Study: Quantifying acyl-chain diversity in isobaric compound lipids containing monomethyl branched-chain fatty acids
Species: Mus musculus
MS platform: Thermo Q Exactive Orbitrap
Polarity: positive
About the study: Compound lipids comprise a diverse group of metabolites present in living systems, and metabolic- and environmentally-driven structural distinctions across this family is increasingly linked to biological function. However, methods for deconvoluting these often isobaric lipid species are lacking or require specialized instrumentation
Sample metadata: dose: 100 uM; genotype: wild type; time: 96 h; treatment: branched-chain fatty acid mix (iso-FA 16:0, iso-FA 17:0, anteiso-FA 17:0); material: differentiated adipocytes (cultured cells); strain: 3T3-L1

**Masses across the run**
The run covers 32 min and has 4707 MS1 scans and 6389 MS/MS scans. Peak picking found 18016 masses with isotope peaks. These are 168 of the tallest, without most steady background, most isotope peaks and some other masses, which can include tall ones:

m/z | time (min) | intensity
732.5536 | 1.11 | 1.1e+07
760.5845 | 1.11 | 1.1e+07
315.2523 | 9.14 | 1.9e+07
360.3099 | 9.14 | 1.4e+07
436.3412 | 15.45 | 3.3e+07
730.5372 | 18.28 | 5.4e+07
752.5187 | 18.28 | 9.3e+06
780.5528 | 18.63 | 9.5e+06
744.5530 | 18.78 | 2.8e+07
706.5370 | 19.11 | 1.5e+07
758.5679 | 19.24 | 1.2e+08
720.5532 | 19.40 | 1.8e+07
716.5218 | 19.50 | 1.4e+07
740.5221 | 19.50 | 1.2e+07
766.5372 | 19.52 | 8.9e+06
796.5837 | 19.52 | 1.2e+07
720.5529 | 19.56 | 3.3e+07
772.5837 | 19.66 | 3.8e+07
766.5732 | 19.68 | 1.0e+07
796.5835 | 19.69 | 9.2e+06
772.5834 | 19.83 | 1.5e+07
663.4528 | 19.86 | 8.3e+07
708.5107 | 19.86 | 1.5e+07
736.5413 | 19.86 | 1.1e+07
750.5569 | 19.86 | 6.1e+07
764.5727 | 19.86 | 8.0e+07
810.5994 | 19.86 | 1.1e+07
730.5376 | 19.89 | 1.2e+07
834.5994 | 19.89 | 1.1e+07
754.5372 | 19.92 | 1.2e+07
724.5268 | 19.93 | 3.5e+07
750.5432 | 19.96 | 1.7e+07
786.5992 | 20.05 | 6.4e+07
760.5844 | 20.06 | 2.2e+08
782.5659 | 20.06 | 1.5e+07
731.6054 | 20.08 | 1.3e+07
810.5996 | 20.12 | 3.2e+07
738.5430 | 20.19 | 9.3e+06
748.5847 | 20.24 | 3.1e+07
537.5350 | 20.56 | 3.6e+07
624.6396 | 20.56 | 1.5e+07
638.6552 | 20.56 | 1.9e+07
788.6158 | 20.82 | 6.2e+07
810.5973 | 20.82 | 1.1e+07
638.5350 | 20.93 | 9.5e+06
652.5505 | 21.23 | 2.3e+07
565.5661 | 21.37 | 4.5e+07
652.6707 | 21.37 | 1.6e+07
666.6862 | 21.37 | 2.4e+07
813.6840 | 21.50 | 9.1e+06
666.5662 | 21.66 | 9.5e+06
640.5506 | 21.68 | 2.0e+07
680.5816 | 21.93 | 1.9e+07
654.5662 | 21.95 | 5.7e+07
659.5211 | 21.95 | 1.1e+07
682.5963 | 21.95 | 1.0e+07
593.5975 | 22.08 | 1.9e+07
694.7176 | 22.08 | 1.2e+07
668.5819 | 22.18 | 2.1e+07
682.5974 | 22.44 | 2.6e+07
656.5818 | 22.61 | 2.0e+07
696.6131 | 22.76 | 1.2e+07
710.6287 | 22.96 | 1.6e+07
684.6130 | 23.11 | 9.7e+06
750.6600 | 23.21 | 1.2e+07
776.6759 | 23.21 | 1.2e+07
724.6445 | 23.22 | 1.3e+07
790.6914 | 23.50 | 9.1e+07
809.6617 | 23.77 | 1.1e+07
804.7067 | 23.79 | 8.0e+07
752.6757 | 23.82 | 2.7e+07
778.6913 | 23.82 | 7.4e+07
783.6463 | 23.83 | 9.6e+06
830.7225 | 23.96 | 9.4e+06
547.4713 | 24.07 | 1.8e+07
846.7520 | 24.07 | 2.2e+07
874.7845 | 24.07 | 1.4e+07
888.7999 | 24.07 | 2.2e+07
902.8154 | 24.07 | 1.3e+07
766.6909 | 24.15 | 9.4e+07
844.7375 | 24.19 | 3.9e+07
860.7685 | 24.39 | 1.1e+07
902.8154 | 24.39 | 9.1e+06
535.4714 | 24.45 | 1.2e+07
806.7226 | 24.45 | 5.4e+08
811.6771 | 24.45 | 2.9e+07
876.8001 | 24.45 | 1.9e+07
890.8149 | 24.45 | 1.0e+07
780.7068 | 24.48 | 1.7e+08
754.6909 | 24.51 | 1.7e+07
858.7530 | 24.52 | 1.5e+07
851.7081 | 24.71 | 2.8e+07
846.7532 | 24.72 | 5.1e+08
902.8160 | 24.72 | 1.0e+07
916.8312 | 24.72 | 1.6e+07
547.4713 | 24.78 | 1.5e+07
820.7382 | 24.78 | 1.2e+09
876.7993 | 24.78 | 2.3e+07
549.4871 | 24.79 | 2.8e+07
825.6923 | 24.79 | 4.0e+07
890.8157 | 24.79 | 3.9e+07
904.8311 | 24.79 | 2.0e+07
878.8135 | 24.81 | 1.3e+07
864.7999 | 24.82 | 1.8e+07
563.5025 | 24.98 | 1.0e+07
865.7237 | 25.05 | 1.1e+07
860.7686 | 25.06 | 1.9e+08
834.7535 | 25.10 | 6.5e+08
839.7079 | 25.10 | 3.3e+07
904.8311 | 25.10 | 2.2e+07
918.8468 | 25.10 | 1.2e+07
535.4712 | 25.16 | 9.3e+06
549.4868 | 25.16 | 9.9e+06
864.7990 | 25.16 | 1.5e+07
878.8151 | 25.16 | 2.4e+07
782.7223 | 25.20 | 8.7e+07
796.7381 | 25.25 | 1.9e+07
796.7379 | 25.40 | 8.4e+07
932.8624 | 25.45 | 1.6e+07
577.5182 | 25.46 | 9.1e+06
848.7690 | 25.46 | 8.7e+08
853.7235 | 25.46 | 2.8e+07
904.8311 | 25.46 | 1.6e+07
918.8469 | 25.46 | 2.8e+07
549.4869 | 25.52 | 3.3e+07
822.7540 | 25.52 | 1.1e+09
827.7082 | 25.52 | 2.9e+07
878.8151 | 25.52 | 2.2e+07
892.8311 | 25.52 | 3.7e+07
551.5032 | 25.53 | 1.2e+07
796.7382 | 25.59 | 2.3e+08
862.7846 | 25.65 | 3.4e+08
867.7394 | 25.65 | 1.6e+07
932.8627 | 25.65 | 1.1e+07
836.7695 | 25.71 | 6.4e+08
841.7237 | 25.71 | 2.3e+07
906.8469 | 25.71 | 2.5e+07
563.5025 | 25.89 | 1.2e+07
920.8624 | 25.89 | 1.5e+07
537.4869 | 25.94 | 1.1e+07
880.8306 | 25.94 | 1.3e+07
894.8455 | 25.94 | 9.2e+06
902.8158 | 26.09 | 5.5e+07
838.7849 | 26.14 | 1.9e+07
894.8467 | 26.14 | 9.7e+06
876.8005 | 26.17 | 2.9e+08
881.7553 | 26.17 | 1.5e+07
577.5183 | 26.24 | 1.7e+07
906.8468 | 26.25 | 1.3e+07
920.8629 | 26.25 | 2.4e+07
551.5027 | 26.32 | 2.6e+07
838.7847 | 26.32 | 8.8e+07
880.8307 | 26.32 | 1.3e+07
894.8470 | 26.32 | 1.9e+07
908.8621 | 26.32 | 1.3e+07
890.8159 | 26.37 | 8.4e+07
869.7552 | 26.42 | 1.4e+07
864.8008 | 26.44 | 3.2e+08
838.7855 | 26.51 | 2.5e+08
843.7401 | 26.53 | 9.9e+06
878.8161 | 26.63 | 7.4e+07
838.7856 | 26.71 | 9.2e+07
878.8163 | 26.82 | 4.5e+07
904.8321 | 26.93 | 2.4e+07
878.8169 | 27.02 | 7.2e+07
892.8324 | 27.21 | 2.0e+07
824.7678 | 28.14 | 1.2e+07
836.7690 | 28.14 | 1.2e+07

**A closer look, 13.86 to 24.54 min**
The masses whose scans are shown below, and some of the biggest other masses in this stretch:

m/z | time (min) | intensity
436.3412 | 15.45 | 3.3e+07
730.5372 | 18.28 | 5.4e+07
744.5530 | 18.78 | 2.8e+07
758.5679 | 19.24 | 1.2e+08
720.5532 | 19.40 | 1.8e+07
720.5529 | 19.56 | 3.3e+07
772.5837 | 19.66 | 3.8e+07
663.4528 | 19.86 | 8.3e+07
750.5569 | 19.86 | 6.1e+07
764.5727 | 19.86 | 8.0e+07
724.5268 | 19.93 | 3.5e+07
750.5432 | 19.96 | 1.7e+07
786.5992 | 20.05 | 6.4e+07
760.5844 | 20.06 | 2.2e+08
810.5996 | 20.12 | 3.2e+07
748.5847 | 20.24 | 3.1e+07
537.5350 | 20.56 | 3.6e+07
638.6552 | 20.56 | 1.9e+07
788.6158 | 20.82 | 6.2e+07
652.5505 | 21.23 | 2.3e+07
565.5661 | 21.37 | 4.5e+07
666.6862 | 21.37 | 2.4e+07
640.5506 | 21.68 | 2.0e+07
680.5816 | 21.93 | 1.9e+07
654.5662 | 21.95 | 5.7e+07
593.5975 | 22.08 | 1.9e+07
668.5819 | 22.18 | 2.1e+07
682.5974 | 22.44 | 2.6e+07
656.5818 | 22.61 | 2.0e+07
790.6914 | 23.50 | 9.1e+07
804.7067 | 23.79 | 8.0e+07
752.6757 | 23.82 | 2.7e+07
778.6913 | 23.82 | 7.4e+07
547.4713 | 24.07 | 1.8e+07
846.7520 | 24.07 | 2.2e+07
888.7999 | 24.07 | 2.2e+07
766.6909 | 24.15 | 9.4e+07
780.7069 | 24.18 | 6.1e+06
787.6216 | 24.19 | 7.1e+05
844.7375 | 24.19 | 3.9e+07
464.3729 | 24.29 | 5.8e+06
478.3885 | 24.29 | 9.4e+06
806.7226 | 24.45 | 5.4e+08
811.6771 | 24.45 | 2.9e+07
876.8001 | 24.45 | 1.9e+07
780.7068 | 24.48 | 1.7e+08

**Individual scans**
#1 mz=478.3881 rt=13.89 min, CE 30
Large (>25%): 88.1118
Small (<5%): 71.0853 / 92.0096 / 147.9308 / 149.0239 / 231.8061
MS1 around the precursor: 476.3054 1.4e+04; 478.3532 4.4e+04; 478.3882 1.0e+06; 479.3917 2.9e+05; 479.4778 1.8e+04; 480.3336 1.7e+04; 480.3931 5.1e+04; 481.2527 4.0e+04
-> Best ion formula, uncertain: C29H52NO4+.
Peaks:
  88.1118 C5H14N+

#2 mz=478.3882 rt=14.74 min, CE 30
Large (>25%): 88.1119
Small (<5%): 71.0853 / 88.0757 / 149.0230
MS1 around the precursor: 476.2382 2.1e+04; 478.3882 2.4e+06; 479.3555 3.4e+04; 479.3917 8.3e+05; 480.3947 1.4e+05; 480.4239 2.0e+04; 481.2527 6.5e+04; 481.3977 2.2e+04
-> Best ion formula, uncertain: C29H52NO4+.
Peaks:
  71.0853 C5H11+
  88.1119 C5H14N+

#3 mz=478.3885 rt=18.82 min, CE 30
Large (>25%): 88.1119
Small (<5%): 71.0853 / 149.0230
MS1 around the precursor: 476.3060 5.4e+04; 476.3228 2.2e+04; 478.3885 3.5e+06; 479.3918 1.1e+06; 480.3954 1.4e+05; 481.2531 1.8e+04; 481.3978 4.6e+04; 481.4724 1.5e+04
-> Best ion formula, uncertain: C29H52NO4+.
Peaks:
  88.1119 C5H14N+

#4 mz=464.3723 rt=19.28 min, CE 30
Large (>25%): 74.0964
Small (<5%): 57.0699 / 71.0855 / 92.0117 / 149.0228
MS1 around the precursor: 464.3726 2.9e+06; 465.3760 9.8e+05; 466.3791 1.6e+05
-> Best ion formula, uncertain: C28H50NO4+.
Peaks:
  57.0699 C4H9+
  74.0964 C4H12N+
  149.0228 C8H5O3+

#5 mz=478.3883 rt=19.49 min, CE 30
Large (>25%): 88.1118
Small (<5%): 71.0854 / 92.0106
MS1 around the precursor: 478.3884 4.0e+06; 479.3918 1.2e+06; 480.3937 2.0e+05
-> Best ion formula, uncertain: C29H52NO4+. Class: Steroids and steroid derivatives.
Peaks:
  88.1118 C5H14N+

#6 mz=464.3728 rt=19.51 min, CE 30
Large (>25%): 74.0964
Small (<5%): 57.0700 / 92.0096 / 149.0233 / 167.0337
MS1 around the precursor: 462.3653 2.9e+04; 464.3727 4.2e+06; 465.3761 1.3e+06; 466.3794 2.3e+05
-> Best ion formula, uncertain: C28H50NO4+.
Peaks:
  57.0700 C4H9+
  74.0964 C4H12N+

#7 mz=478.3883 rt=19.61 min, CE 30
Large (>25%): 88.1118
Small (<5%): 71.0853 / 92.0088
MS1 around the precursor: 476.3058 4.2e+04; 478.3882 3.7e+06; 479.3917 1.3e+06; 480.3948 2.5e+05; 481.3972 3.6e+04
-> Best ion formula, uncertain: C29H52NO4+. Class: Steroids and steroid derivatives.
Peaks:
  88.1118 C5H14N+

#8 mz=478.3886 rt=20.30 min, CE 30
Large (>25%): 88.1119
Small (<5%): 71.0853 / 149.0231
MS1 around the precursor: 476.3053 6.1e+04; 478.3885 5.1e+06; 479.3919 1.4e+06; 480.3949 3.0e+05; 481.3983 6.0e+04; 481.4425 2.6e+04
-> Best ion formula, uncertain: C29H52NO4+.
Peaks:
  88.1119 C5H14N+

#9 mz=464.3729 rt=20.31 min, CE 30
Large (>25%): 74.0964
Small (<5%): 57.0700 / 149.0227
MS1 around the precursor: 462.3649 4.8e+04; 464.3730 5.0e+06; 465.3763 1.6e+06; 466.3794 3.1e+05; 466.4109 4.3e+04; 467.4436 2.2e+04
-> Best ion formula, uncertain: C28H50NO4+.
Peaks:
  57.0700 C4H9+
  74.0964 C4H12N+

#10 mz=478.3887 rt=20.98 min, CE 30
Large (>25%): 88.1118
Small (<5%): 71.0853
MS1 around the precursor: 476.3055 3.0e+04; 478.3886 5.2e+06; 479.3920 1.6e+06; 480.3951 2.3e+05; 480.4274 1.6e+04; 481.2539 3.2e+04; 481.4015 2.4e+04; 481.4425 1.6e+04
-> Best ion formula, uncertain: C29H52NO4+.
Peaks:
  88.1118 C5H14N+

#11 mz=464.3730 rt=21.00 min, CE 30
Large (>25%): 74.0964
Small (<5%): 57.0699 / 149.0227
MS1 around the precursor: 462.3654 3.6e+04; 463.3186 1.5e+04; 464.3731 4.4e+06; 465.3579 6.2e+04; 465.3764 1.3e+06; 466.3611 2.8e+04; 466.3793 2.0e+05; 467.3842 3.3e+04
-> Best ion formula, uncertain: C28H50NO4+.
Peaks:
  57.0699 C4H9+
  74.0964 C4H12N+
  149.0227 C8H5O3+

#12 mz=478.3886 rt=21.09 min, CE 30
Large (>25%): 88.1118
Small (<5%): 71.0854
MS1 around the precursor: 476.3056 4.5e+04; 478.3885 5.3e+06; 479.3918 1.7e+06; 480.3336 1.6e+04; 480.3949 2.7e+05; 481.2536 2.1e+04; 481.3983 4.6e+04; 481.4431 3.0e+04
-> Best ion formula, uncertain: C29H52NO4+.
Peaks:
  88.1118 C5H14N+

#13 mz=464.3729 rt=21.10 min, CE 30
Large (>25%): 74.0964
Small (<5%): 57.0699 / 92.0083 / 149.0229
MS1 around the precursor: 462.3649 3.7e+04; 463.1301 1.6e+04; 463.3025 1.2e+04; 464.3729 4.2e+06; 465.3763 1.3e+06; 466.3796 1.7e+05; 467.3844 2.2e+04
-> Best ion formula, uncertain: C28H50NO4+.
Peaks:
  74.0964 C4H12N+

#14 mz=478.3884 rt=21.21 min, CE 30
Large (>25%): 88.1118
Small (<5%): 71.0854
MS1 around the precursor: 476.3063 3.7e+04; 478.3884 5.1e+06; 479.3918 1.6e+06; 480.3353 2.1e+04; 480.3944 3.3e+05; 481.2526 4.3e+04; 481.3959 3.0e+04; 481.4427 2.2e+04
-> Best ion formula, uncertain: C29H52NO4+.
Peaks:
  88.1118 C5H14N+

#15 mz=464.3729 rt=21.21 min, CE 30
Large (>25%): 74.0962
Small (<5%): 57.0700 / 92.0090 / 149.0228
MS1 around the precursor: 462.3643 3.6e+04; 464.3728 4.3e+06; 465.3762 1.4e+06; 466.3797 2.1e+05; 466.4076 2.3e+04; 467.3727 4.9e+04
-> Best ion formula, uncertain: C28H50NO4+.
Peaks:
  57.0700 C4H9+
  74.0962 C4H12N+

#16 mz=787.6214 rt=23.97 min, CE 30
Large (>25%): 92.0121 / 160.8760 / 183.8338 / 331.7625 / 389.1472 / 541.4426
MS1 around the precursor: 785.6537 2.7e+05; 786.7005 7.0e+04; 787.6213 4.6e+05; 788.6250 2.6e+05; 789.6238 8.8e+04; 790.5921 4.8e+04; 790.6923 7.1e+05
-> Ion formula C47H88KO6+; adduct and structure open. Another ion of the same compound would help confirm this. Some main peaks are unassigned, so the spectrum may be mixed.

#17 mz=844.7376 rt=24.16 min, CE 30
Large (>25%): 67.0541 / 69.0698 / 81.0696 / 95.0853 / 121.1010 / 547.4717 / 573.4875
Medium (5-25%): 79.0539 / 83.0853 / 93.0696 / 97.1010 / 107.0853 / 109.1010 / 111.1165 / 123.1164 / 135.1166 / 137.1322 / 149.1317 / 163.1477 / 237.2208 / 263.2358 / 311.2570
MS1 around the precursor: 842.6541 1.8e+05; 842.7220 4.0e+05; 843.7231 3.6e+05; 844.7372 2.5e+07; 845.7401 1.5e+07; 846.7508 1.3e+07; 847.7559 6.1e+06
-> Lipid: TG 50:4 (C53H94O6, [M+NH4]+).
Peaks:
  67.0541 C5H7+
  69.0698 C5H9+
  79.0539 C6H7+
  81.0696 C6H9+
  83.0853 C6H11+
  93.0696 C7H9+
  95.0853 C7H11+
  97.1010 C7H13+
  107.0853 C8H11+
  109.1010 C8H13+
  111.1165 C8H15+
  121.1010 C9H13+
  123.1164 C9H15+
  135.1166 C10H15+
  137.1322 C10H17+
  149.1317 C11H17+
  163.1477 C12H19+
  237.2208 C16H29O+
  263.2358 C18H31O+
  311.2570 C19H35O3+
  547.4717 C35H63O4+
  573.4875 C37H65O4+

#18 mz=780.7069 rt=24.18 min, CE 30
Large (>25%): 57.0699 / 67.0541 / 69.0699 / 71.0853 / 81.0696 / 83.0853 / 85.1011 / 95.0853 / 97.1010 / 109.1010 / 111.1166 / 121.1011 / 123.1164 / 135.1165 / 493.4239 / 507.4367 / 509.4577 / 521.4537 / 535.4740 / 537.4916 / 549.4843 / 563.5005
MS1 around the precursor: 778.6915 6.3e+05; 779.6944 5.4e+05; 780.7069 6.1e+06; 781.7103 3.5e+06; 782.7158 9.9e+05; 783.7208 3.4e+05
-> Level 3: TG 45:1 | C48H90O6 | [M+NH4]+. Only the total of carbons and double bonds is known.
Peaks:
  57.0699 C4H9+
  67.0541 C5H7+
  69.0699 C5H9+
  71.0853 C5H11+
  81.0696 C6H9+
  83.0853 C6H11+
  85.1011 C6H13+
  95.0853 C7H11+
  97.1010 C7H13+
  109.1010 C8H13+
  111.1166 C8H15+
  121.1011 C9H13+
  123.1164 C9H15+
  135.1165 C10H15+
  493.4239 C31H57O4+
  521.4537 C33H61O4+
  563.5005 C36H67O4+

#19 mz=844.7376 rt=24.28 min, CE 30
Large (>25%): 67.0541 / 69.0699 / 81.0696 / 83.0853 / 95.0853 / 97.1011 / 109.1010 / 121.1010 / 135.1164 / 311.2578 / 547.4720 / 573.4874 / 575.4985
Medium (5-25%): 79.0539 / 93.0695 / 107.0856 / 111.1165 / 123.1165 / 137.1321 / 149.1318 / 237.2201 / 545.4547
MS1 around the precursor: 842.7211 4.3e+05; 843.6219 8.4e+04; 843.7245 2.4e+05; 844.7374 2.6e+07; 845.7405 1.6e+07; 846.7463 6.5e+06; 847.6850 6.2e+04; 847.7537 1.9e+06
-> Lipid: TG 50:4 (C53H94O6, [M+NH4]+). Sum composition; the individual chains are not resolved.
Peaks:
  67.0541 C5H7+
  69.0699 C5H9+
  79.0539 C6H7+
  81.0696 C6H9+
  83.0853 C6H11+
  93.0695 C7H9+
  95.0853 C7H11+
  97.1011 C7H13+
  107.0856 C8H11+
  109.1010 C8H13+
  111.1165 C8H15+
  121.1010 C9H13+
  123.1165 C9H15+
  135.1164 C10H15+
  137.1321 C10H17+
  149.1318 C11H17+
  237.2201 C16H29O+
  311.2578 C19H35O3+
  545.4547 C35H61O4+
  547.4720 C35H63O4+
  573.4874 C37H65O4+

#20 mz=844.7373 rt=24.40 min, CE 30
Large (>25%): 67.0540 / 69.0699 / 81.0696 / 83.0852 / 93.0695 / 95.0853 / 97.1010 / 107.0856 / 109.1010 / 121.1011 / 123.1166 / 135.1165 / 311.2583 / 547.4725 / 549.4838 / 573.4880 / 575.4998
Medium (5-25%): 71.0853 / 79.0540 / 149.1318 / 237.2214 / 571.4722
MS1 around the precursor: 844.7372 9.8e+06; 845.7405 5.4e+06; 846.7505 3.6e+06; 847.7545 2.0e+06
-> triacylglycerol; TG 50:4; C53H94O6; [M+NH4]+. Only the total of carbons and double bonds is known.
Peaks:
  67.0540 C5H7+
  69.0699 C5H9+
  71.0853 C5H11+
  79.0540 C6H7+
  81.0696 C6H9+
  83.0852 C6H11+
  93.0695 C7H9+
  95.0853 C7H11+
  97.1010 C7H13+
  107.0856 C8H11+
  109.1010 C8H13+
  121.1011 C9H13+
  123.1166 C9H15+
  135.1165 C10H15+
  149.1318 C11H17+
  237.2214 C16H29O+
  311.2583 C19H35O3+
  547.4725 C35H63O4+
  571.4722 C37H63O4+
  573.4880 C37H65O4+

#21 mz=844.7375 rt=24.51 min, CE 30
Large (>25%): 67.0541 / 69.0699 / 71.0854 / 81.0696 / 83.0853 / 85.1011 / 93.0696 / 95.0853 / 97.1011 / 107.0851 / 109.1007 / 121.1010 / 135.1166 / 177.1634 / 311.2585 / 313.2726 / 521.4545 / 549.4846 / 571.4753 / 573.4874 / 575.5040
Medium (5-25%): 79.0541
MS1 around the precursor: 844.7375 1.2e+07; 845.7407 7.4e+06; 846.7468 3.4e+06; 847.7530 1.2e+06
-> Level 3: TG 50:4 | C53H94O6 | [M+NH4]+.
Peaks:
  67.0541 C5H7+
  69.0699 C5H9+
  71.0854 C5H11+
  79.0541 C6H7+
  81.0696 C6H9+
  83.0853 C6H11+
  85.1011 C6H13+
  93.0696 C7H9+
  95.0853 C7H11+
  97.1011 C7H13+
  107.0851 C8H11+
  109.1007 C8H13+
  121.1010 C9H13+
  135.1166 C10H15+
  177.1634 C13H21+
  313.2726 C19H37O3+
  521.4545 C33H61O4+
  573.4874 C37H65O4+

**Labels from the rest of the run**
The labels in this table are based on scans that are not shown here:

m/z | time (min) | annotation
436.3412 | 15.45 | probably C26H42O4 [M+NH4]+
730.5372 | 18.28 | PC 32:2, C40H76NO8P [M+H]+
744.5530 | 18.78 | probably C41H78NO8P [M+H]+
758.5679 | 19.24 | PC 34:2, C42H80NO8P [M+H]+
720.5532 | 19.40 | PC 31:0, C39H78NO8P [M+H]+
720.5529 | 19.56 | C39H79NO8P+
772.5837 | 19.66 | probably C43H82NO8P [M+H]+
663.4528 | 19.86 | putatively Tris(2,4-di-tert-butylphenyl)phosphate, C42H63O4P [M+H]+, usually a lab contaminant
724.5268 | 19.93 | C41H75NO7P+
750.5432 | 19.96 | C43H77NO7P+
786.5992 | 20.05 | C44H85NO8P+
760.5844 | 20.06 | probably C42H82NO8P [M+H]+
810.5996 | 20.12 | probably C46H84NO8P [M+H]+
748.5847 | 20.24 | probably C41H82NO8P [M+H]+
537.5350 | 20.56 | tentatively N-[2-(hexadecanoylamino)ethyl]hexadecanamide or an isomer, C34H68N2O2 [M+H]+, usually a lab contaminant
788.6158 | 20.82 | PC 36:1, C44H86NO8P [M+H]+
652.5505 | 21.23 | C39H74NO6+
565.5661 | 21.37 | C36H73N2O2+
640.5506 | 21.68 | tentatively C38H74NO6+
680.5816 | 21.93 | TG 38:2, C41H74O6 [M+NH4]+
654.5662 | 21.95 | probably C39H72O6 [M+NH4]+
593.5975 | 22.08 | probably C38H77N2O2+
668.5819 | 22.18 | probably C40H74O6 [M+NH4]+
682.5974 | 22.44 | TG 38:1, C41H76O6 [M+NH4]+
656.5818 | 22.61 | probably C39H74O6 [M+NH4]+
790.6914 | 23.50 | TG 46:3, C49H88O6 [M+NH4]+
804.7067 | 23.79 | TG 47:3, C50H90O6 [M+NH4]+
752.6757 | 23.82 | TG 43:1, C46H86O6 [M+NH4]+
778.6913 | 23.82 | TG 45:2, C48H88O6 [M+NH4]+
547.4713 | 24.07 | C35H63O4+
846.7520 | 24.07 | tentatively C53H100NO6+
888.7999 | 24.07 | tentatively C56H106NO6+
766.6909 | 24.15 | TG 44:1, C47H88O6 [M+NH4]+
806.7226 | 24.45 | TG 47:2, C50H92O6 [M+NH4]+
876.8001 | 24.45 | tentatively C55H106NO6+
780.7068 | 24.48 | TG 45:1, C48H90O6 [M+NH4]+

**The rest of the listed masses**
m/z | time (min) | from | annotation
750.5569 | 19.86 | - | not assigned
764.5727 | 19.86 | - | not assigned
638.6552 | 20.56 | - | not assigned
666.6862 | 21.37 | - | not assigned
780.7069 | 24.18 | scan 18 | TG 45:1, C48H90O6 [M+NH4]+
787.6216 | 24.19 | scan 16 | probably C47H88KO6+ (the spectrum may be mixed)
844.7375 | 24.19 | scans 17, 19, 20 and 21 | TG 50:4, C53H94O6 [M+NH4]+
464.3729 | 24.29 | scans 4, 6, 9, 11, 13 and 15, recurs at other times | tentatively C28H50NO4+ (perhaps background, or a peak's tail)
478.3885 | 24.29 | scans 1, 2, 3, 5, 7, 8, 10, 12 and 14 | tentatively C29H52NO4+
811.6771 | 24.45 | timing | probably [M+Na]+ of the molecule that gives 806.7226 (TG 47:2)

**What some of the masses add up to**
- At 24.45 min, 2 masses probably come from one molecule, TG 47:2 (C50H92O6): 806.7226 [M+NH4]+ and 811.6771 [M+Na]+.